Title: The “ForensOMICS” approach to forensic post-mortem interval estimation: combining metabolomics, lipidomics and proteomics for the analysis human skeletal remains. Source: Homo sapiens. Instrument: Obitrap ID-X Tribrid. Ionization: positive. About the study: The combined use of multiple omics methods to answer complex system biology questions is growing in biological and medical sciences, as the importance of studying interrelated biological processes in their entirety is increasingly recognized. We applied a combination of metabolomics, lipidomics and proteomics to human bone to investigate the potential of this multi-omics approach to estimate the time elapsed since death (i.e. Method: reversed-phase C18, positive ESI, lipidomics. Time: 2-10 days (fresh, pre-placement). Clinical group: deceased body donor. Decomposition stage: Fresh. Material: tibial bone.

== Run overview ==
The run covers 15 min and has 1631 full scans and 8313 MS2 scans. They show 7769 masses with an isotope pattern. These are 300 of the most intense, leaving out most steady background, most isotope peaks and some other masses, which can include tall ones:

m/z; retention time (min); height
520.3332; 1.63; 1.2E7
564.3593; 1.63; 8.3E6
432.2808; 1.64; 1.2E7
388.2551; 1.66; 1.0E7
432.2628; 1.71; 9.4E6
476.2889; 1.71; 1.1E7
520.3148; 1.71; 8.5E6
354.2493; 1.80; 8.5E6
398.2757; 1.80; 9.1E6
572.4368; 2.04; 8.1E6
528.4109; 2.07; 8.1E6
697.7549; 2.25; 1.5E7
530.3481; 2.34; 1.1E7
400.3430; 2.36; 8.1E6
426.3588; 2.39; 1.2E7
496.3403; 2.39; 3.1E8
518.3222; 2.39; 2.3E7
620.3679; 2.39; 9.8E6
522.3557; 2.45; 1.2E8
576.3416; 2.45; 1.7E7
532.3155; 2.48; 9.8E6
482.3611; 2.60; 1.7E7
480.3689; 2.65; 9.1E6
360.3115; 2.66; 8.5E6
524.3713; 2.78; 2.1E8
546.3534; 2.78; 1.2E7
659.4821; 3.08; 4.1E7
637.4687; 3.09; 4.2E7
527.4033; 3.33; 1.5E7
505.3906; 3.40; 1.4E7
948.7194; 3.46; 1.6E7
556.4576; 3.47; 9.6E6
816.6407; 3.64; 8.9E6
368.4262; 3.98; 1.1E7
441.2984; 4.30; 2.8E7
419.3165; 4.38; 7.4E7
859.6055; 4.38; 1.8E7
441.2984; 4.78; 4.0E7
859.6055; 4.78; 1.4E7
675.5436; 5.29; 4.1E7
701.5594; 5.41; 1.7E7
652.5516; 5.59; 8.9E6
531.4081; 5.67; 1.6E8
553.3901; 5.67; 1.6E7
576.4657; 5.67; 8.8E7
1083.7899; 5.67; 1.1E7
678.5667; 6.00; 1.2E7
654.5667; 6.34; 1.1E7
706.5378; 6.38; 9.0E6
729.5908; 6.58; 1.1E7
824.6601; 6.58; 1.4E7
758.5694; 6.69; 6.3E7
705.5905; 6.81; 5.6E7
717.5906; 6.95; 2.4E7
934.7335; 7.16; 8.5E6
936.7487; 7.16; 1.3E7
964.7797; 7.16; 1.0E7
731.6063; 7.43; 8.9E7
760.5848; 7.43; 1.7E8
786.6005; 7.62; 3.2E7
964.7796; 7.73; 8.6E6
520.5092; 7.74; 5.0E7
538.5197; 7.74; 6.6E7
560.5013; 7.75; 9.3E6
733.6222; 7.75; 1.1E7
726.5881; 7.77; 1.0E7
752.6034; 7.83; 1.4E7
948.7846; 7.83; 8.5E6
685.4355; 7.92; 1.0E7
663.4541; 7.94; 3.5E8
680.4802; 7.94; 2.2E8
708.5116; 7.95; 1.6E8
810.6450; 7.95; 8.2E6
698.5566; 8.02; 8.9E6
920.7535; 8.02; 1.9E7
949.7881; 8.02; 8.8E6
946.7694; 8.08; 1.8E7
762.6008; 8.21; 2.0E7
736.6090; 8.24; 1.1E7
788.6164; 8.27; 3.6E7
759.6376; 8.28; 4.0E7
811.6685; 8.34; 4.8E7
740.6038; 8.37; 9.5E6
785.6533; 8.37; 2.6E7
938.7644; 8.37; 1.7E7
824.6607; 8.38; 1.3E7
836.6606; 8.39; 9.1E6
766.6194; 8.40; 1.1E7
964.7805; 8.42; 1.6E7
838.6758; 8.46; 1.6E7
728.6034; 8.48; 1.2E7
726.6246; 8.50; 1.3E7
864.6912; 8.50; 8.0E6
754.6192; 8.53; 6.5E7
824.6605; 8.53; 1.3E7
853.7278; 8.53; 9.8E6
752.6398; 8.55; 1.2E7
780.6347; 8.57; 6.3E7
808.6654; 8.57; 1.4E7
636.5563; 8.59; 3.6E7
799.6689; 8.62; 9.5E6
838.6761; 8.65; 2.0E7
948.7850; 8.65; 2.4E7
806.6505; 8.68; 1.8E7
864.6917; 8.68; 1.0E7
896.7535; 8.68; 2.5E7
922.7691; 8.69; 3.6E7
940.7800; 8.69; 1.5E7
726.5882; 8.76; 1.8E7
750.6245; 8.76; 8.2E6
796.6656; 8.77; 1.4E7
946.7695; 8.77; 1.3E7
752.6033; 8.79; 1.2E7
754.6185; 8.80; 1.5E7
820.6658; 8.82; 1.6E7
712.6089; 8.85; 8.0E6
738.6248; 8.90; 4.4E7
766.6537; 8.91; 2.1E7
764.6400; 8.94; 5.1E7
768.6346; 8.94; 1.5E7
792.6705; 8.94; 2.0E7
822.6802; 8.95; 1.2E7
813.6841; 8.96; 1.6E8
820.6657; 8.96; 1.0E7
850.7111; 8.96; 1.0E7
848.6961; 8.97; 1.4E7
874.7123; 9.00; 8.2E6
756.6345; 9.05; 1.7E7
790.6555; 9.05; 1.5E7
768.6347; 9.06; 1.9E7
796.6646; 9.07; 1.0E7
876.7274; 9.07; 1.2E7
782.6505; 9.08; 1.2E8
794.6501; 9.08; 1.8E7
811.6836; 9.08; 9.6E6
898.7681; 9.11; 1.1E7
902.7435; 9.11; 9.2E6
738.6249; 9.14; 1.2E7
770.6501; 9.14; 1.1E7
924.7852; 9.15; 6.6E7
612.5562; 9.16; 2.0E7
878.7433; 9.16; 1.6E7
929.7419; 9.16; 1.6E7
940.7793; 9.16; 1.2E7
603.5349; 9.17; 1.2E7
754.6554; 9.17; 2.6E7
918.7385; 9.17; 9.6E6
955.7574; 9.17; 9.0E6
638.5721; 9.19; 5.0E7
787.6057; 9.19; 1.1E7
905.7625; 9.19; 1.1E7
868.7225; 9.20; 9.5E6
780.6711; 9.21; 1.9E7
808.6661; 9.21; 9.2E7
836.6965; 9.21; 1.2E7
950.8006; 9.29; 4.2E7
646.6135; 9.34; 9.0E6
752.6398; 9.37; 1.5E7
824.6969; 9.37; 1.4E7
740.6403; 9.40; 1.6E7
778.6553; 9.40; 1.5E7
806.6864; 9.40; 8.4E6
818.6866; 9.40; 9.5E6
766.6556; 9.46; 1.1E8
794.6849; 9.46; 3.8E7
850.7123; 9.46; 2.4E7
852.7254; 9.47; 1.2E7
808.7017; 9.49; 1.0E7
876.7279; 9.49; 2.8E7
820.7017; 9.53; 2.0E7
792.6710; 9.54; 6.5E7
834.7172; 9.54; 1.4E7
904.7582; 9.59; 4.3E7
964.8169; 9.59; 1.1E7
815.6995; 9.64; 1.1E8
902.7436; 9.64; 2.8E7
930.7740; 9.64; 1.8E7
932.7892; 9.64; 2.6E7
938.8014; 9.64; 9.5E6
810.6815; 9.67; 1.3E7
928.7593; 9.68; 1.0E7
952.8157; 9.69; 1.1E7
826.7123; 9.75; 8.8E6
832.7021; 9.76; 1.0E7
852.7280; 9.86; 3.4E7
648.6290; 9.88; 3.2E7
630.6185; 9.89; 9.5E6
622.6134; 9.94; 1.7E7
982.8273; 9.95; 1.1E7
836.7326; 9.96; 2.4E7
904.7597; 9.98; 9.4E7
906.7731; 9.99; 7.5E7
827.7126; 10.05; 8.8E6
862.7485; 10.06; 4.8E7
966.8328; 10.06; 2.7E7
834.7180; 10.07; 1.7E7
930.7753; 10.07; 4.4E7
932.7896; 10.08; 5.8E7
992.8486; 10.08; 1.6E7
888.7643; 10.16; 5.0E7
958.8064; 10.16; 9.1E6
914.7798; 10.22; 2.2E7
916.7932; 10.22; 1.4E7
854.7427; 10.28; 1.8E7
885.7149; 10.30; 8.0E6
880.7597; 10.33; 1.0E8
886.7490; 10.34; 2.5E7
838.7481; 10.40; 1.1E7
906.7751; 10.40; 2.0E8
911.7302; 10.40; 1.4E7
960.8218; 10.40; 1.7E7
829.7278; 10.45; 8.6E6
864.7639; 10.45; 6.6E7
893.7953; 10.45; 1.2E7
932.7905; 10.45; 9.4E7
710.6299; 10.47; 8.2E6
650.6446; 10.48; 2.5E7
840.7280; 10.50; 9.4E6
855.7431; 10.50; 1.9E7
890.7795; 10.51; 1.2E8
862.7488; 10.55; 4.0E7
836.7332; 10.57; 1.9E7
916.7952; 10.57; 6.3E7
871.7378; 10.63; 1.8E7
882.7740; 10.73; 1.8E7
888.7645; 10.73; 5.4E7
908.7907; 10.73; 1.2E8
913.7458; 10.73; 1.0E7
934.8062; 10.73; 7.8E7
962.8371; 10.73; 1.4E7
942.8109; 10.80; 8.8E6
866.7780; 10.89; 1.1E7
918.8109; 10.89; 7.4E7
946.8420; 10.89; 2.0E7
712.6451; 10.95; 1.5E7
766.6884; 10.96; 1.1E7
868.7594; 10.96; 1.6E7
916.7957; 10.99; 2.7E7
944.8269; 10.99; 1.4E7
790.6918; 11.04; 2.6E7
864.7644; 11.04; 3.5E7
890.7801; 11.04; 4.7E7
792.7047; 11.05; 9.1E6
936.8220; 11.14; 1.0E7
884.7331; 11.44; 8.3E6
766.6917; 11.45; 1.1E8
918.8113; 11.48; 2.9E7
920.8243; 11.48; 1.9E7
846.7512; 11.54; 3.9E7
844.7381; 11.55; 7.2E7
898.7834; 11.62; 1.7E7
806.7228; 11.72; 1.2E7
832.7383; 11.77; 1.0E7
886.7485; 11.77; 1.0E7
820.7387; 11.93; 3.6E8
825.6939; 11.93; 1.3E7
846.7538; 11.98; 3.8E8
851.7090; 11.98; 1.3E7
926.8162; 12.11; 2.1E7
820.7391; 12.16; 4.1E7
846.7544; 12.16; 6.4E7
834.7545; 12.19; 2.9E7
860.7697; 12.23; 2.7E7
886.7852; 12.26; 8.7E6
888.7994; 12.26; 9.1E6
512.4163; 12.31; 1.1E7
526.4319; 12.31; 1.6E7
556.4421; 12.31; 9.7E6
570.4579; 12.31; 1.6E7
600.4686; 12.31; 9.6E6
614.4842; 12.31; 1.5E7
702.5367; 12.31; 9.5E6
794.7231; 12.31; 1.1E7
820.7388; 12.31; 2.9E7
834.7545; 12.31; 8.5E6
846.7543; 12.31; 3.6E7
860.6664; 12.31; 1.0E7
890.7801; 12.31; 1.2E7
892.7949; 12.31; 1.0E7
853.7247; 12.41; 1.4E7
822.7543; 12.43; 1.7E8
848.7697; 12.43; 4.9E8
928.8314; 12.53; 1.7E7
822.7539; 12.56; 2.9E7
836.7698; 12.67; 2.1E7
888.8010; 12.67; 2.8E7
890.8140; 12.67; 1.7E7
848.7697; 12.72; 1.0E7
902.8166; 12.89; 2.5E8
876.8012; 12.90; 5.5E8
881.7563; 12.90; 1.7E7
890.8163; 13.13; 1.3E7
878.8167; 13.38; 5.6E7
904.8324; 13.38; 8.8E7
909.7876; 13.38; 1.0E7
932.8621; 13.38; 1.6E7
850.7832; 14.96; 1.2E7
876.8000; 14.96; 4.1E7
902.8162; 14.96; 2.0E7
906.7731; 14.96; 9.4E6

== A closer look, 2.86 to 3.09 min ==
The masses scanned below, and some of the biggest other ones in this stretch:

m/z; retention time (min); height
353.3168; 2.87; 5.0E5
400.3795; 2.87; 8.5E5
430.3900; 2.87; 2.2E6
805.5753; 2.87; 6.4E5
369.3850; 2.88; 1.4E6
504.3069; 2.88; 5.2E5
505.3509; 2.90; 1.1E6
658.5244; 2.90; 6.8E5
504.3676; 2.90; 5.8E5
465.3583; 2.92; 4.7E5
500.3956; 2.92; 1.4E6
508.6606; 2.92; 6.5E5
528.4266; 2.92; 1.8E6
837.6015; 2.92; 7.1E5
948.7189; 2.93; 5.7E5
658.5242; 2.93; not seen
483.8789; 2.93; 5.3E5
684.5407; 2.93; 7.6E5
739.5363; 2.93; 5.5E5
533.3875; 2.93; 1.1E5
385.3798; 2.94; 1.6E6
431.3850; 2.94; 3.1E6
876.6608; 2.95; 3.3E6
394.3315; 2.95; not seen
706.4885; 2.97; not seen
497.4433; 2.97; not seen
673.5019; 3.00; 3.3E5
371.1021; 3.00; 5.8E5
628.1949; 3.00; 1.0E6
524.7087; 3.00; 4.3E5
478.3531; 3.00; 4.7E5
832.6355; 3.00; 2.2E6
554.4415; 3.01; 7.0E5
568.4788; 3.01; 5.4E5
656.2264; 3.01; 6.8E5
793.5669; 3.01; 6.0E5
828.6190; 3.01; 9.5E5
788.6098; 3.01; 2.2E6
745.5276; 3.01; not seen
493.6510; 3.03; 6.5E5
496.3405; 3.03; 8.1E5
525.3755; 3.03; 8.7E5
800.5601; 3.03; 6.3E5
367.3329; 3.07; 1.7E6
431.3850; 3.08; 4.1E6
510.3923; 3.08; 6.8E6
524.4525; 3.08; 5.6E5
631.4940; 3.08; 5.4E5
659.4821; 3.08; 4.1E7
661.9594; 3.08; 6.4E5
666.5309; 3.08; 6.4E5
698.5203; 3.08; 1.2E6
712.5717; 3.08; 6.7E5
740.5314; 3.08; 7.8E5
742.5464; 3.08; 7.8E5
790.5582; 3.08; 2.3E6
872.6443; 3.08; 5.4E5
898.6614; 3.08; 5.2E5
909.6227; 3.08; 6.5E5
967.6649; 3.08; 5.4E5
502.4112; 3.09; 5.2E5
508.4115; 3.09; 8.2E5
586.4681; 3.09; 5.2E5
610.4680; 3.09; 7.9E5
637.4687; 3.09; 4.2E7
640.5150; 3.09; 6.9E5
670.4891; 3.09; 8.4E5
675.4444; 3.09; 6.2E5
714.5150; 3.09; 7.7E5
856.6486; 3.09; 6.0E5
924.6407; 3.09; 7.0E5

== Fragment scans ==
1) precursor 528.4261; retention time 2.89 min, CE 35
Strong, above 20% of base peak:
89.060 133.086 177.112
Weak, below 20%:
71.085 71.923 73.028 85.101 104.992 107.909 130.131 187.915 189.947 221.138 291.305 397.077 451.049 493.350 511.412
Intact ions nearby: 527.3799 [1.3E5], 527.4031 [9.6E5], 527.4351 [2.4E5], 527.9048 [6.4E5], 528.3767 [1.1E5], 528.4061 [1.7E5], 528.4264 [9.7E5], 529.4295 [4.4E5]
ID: Best ion formula, uncertain: C30H58NO6+. This ion alone may not settle the call. Estimated probability 0.52. The spectrum may be mixed.
Peaks: 71.085 C5H11+; 73.028 C3H5O2+; 85.101 C6H13+; 291.305 C21H39+

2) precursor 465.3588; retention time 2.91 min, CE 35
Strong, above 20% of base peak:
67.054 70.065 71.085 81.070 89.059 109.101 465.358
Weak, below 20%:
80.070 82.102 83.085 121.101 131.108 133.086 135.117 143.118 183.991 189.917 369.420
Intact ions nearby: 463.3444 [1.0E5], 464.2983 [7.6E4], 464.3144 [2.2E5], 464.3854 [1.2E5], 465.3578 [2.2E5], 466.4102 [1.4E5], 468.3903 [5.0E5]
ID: By mass alone: 143.118 C7H15N2O+, 135.117 C10H15+, 121.101 C9H13+, 109.101 C8H13+, 89.059 C4H9O2+, 83.085 C6H11+, 81.070 C6H9+, 71.085 C5H11+, 70.065 C4H8N+, 67.054 C5H7+.

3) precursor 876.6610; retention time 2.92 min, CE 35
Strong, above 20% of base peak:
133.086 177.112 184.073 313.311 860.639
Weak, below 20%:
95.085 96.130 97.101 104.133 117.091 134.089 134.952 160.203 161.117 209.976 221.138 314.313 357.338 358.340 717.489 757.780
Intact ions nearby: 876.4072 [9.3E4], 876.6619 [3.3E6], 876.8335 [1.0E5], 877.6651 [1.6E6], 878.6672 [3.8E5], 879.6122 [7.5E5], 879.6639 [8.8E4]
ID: By mass alone: 161.117 C8H17O3+, 117.091 C6H13O2+, 97.101 C7H13+.

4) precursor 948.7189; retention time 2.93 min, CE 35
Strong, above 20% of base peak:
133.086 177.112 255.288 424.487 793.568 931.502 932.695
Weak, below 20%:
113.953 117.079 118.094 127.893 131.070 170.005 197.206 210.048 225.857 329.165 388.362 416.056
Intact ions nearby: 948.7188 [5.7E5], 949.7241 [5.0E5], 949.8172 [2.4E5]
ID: By mass alone: 131.070 C6H11O3+.

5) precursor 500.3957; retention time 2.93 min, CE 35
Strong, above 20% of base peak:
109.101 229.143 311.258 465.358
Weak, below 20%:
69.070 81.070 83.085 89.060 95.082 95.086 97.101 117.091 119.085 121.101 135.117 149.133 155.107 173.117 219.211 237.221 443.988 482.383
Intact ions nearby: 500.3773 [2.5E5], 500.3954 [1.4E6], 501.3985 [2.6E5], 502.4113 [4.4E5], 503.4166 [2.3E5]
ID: Likely formula C28H50O6 ([M+NH4]+, ion C28H54NO6+). Estimated probability 0.95. Class: Glycerolipids.
Peaks: 69.070 C5H9+; 81.070 C6H9+; 83.085 C6H11+; 95.086 C7H11+; 97.101 C7H13+; 109.101 C8H13+; 117.091 C6H13O2+; 121.101 C9H13+; 135.117 C10H15+; 155.107 C9H15O2+; 173.117 C9H17O3+; 229.143 C12H21O4+; 311.258 C19H35O3+ (loss of C9H19NO3); 465.358 C28H49O5+ (loss of H2O + NH3)

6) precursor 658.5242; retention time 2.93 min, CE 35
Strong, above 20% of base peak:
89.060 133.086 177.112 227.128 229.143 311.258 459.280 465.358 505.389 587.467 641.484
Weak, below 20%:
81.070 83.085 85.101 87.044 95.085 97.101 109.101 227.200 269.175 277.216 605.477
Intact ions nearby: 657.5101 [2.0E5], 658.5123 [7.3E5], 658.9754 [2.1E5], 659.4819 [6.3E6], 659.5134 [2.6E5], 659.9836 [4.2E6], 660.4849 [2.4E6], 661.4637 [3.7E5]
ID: Best ion formula, uncertain: C37H72NO8+. The call may need more than this one scan. Estimated probability 0.55.
Peaks: 81.070 C6H9+; 83.085 C6H11+; 85.101 C6H13+; 87.044 C4H7O2+; 95.085 C7H11+; 97.101 C7H13+; 109.101 C8H13+; 227.128 C12H19O4+; 227.200 C14H27O2+; 229.143 C12H21O4+; 269.175 C15H25O4+; 277.216 C18H29O2+; 311.258 C19H35O3+; 587.467 C37H63O5+; 605.477 C37H65O6+ (loss of 2 H2O + NH3)
Ranked candidates for C37H68O8 [M+NH4]+: CCCCC(CC)C(=O)OCC(COC(=O)C(CC)CCCC)(COC(=O)C(CC)CCCC)COC(=O)C(CC)CCCC, p=19%; CCCC(CCC)C(=O)OCC(COC(=O)C(CCC)CCC)(COC(=O)C(CCC)CCC)COC(=O)C(CCC)CCC, p=6%; something else, p=75%

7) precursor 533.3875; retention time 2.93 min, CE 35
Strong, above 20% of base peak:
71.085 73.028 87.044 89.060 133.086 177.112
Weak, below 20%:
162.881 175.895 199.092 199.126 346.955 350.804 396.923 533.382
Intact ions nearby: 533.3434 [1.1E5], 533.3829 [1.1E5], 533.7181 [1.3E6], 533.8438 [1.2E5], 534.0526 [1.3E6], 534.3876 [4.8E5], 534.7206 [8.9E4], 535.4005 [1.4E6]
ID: By mass alone: 89.060 C4H9O2+, 87.044 C4H7O2+, 73.028 C3H5O2+, 71.085 C5H11+. The spectrum may be mixed.

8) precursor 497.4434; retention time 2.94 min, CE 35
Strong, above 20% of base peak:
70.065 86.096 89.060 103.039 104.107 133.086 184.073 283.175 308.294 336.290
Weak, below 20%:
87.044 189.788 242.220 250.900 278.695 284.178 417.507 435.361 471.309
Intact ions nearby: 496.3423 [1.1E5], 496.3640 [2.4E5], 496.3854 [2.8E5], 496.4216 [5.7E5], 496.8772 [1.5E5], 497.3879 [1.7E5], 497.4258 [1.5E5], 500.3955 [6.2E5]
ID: By mass alone: 104.107 C5H14NO+, 103.039 C4H7O3+, 89.060 C4H9O2+, 87.044 C4H7O2+, 86.096 C5H12N+, 70.065 C4H8N+.

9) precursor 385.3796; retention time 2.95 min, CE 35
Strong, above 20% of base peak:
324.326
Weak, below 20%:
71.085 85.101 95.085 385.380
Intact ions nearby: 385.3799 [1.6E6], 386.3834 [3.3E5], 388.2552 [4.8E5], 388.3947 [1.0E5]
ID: [M+H]+ of C23H48N2O2; a weak lead is N,N-dimethyl-3-(octadecanoylamino)propan-1-amine oxide, CCCCCCCCCCCCCCCCCC(=O)NCCC[N+](C)(C)[O-] or something close to it. A better scan would help confirm this. Estimated probability 0.54.
Peaks: 324.326 C21H42NO+ (loss of C2H7NO); 385.380 precursor

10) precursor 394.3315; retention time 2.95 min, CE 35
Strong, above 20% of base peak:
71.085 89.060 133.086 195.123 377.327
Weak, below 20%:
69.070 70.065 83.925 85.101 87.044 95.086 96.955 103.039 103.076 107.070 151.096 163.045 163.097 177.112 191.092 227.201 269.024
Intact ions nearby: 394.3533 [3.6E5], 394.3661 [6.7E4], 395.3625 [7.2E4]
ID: By mass alone: 107.070 C4H11O3+, 103.039 C4H7O3+, 89.060 C4H9O2+, 87.044 C4H7O2+, 85.101 C6H13+, 71.085 C5H11+.

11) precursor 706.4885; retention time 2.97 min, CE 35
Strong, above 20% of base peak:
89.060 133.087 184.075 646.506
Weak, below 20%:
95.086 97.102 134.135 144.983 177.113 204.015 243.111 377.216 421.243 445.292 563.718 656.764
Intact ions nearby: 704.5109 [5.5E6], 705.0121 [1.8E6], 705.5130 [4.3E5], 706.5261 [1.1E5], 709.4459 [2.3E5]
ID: By mass alone: 97.102 C7H13+, 95.086 C7H11+, 89.060 C4H9O2+.

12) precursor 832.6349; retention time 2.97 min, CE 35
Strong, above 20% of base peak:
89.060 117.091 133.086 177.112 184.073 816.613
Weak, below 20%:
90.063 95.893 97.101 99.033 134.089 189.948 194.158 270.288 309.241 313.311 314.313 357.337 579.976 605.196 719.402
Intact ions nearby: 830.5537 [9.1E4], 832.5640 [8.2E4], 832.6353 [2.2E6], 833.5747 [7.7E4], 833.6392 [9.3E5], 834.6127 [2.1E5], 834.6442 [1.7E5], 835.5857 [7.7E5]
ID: By mass alone: 117.091 C6H13O2+, 97.101 C7H13+, 89.060 C4H9O2+.

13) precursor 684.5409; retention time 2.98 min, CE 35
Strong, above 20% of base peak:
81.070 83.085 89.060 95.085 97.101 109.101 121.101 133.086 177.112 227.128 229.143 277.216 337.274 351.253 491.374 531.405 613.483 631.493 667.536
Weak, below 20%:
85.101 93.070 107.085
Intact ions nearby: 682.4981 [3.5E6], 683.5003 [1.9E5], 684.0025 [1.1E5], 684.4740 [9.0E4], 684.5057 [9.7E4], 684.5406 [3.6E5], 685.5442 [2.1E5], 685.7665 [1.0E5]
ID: Best ion formula, uncertain: C39H74NO8+. Estimated probability 0.65. The spectrum may be mixed.
Peaks: 81.070 C6H9+; 83.085 C6H11+; 85.101 C6H13+; 93.070 C7H9+; 95.085 C7H11+; 97.101 C7H13+; 107.085 C8H11+; 109.101 C8H13+; 121.101 C9H13+; 227.128 C12H19O4+; 229.143 C12H21O4+; 277.216 C18H29O2+; 337.274 C21H37O3+; 351.253 C21H35O4+; 613.483 C39H65O5+; 631.493 C39H67O6+ (loss of 2 H2O + NH3); 667.536 C39H73NO7+•

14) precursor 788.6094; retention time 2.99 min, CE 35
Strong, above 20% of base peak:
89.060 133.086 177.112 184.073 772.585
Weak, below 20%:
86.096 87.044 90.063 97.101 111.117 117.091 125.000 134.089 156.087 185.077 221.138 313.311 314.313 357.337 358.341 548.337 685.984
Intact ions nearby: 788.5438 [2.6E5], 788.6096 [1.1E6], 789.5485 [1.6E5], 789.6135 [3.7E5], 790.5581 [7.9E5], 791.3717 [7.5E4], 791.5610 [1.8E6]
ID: By mass alone: 117.091 C6H13O2+, 89.060 C4H9O2+, 86.096 C5H12N+.

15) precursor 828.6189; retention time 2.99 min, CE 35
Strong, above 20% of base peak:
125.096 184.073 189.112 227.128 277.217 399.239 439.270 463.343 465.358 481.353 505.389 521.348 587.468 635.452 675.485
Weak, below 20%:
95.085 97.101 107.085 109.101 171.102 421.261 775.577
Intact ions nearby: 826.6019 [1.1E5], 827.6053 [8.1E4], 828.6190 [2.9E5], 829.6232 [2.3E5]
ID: By mass alone: 171.102 C9H15O3+, 125.096 C8H13O+, 109.101 C8H13+, 107.085 C8H11+, 97.101 C7H13+, 95.085 C7H11+.

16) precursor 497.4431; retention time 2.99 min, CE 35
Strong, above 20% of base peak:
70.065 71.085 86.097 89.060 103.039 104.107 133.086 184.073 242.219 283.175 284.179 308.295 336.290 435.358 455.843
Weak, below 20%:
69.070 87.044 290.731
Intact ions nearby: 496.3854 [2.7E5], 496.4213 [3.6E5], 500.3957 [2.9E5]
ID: By mass alone: 104.107 C5H14NO+, 103.039 C4H7O3+, 89.060 C4H9O2+, 87.044 C4H7O2+, 86.097 C5H12N+, 71.085 C5H11+, 70.065 C4H8N+, 69.070 C5H9+.

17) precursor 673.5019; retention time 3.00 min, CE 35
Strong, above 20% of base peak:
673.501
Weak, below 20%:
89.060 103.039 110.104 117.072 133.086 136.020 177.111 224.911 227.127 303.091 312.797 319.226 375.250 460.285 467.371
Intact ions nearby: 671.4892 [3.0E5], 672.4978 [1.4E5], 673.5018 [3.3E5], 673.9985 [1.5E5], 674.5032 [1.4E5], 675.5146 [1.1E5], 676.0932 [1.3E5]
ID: Likely formula C39H70O7 ([M+Na]+, ion C39H70NaO7+). This ion alone may not settle the call. Estimated probability 0.80.
Peaks: 103.039 C4H7O3+; 227.127 C12H19O4+; 319.226 C20H31O3+; 375.250 C21H36NaO4+; 673.501 precursor

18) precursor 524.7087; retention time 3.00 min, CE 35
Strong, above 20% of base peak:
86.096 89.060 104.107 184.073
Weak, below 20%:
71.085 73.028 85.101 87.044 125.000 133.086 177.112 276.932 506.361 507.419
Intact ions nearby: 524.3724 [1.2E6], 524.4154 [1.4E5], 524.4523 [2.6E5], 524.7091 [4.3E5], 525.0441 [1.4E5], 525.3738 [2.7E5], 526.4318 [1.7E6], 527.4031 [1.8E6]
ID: By mass alone: 104.107 C5H14NO+, 89.060 C4H9O2+, 86.096 C5H12N+, 73.028 C3H5O2+, 71.085 C5H11+. The spectrum may be mixed.

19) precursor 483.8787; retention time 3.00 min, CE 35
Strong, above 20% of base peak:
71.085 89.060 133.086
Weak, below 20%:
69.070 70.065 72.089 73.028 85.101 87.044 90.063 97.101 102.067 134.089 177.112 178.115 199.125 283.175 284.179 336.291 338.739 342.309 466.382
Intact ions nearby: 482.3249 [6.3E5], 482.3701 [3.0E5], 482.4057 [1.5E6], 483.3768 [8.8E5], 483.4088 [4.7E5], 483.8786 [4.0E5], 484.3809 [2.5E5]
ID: By mass alone: 89.060 C4H9O2+, 87.044 C4H7O2+, 85.101 C6H13+, 73.028 C3H5O2+, 71.085 C5H11+, 70.065 C4H8N+, 69.070 C5H9+. The spectrum may be mixed.

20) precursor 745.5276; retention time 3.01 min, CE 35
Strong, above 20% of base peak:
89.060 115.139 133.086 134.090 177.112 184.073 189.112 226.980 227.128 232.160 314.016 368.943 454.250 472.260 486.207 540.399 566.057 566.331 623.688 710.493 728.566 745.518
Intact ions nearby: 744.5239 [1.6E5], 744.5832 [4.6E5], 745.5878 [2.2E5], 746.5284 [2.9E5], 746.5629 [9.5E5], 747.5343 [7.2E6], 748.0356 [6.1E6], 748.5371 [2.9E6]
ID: By mass alone: 89.060 C4H9O2+.

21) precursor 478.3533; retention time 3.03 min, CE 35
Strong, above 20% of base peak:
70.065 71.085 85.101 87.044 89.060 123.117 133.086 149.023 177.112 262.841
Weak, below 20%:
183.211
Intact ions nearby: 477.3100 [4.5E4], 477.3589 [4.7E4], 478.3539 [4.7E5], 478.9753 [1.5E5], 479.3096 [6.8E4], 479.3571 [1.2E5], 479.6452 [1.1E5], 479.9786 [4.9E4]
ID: Best ion formula, uncertain: C28H48NO5+. Estimated probability 0.68.
Peaks: 70.065 C4H8N+; 71.085 C5H11+; 85.101 C6H13+; 87.044 C4H7O2+; 123.117 C9H15+; 149.023 C8H5O3+; 183.211 C13H27+

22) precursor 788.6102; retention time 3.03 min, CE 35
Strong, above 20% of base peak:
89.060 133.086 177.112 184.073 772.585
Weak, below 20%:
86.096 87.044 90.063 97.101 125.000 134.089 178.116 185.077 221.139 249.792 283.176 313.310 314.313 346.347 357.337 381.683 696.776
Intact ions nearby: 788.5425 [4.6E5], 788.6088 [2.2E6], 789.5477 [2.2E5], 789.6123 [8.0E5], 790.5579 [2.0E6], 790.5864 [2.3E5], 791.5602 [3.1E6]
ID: By mass alone: 89.060 C4H9O2+, 87.044 C4H7O2+, 86.096 C5H12N+.

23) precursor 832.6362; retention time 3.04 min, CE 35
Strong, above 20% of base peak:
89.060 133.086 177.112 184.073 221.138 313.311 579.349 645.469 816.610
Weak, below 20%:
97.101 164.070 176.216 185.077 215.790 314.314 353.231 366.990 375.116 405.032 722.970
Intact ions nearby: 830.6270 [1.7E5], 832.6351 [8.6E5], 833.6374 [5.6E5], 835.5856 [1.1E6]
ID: By mass alone: 97.101 C7H13+, 89.060 C4H9O2+.

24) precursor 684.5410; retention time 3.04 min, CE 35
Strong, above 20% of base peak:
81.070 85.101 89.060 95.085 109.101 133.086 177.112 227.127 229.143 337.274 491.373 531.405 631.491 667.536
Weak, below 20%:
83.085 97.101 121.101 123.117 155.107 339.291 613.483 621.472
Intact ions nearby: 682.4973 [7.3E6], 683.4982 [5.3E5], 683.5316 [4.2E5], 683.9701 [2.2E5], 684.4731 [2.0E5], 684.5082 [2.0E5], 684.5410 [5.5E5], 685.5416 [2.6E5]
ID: Best ion formula, uncertain: C39H74NO8+. Estimated probability 0.65. The spectrum may be mixed.
Peaks: 81.070 C6H9+; 83.085 C6H11+; 85.101 C6H13+; 95.085 C7H11+; 97.101 C7H13+; 109.101 C8H13+; 121.101 C9H13+; 123.117 C9H15+; 155.107 C9H15O2+; 227.127 C12H19O4+; 229.143 C12H21O4+; 337.274 C21H37O3+; 339.291 C24H37N+•; 613.483 C39H65O5+; 621.472 C37H65O7+; 631.491 C39H67O6+ (loss of 2 H2O + NH3); 667.536 C39H73NO7+•

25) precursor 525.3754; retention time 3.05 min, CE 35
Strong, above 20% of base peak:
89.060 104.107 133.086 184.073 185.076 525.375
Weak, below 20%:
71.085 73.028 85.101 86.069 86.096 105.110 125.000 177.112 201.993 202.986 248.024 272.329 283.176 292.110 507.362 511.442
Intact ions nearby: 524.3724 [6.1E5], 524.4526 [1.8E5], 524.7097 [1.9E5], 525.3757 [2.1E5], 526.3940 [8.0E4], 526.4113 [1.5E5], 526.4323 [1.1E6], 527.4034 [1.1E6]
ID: Best ion formula, uncertain: C26H55NO7P+. What was isolated is the M+1 isotope of that ion. Estimated probability 0.87.

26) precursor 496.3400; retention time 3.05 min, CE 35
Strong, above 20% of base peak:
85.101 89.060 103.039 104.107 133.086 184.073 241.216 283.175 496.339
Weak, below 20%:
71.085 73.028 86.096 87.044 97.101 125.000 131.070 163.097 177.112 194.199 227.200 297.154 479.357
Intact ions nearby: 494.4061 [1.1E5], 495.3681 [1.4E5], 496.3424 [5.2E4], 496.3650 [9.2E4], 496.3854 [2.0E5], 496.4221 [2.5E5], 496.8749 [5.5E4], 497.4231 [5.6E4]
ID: Ion formula C24H51NO7P+; adduct and structure open. Estimated probability 0.98. The spectrum may be mixed.
Peaks: 71.085 C5H11+; 73.028 C3H5O2+; 85.101 C6H13+; 86.096 C5H12N+; 87.044 C4H7O2+; 97.101 C7H13+; 103.039 C4H7O3+; 104.107 C5H14NO+; 125.000 C2H6O4P+; 131.070 C6H11O3+; 163.097 C7H15O4+; 184.073 C5H15NO4P+; 227.200 C14H27O2+; 241.216 C15H29O2+; 496.339 precursor

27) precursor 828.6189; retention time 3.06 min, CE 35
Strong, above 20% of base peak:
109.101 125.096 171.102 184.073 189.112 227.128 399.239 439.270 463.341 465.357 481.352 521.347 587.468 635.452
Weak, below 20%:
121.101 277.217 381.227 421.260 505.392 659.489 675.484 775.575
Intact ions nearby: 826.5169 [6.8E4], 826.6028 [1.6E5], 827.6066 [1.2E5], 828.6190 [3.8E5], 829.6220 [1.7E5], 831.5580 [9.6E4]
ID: By mass alone: 171.102 C9H15O3+, 125.096 C8H13O+, 121.101 C9H13+, 109.101 C8H13+.

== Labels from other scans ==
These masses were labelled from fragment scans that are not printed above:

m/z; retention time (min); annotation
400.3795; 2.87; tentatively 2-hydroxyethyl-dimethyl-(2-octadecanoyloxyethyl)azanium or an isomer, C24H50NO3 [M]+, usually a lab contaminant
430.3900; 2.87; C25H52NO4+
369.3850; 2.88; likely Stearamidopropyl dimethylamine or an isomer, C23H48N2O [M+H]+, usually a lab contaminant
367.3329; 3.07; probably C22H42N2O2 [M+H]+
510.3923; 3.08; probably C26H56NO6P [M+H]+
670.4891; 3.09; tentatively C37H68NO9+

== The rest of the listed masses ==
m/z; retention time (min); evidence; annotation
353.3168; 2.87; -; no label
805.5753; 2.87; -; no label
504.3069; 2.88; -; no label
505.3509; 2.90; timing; probably [M+Na]+ of the molecule that gives 500.3956 (C28H50O6)
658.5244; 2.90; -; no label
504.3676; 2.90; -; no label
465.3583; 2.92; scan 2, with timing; probably an in-source fragment of the molecule that gives 500.3956 (C28H50O6)
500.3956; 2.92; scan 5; probably C28H50O6 [M+NH4]+
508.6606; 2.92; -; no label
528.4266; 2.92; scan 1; tentatively C30H58NO6+ (the spectrum may be mixed)
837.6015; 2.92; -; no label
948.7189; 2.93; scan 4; no label
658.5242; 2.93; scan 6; tentatively C37H72NO8+ (not in the survey scan, so doubtful)
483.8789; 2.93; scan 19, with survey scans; probably an isotope peak of 483.3771
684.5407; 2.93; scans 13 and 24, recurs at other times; tentatively C39H74NO8+ (the spectrum may be mixed) (perhaps background, or a peak's tail)
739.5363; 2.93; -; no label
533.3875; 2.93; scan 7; no label
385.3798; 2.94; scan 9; tentatively N,N-dimethyl-3-(octadecanoylamino)propan-1-amine oxide or an isomer, C23H48N2O2 [M+H]+, usually a lab contaminant
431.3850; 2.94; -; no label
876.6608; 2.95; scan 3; no label
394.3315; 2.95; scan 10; no label
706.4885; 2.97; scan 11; no label
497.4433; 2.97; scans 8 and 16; no label
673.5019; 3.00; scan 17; probably C39H70O7 [M+Na]+
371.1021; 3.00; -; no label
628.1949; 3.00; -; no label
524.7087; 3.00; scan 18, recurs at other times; no label (perhaps background, or a peak's tail)
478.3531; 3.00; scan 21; tentatively C28H48NO5+
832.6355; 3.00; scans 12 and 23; no label
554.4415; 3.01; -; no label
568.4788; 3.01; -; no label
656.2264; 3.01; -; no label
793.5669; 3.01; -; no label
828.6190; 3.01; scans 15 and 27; no label
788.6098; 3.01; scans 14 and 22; no label
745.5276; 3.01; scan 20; no label
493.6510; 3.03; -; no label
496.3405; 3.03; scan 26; C24H51NO7P+ (the spectrum may be mixed)
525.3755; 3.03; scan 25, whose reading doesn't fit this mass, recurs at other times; no label (perhaps background, or a peak's tail)
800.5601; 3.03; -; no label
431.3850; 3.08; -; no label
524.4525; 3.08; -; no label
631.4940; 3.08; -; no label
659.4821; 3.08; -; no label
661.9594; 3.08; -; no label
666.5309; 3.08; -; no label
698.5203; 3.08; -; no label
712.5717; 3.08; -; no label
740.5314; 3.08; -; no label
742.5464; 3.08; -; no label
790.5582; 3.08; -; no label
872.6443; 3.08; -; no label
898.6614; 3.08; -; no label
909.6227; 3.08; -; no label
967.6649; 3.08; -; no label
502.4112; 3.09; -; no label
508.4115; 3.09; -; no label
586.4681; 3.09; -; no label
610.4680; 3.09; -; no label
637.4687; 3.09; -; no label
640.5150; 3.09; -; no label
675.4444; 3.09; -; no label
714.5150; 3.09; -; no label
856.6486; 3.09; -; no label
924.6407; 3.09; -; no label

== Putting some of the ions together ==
- At 2.92 min, 3 masses probably come from one molecule, C28H50O6: 500.3956 [M+NH4]+, 505.3509 [M+Na]+ and 465.3583 fragment.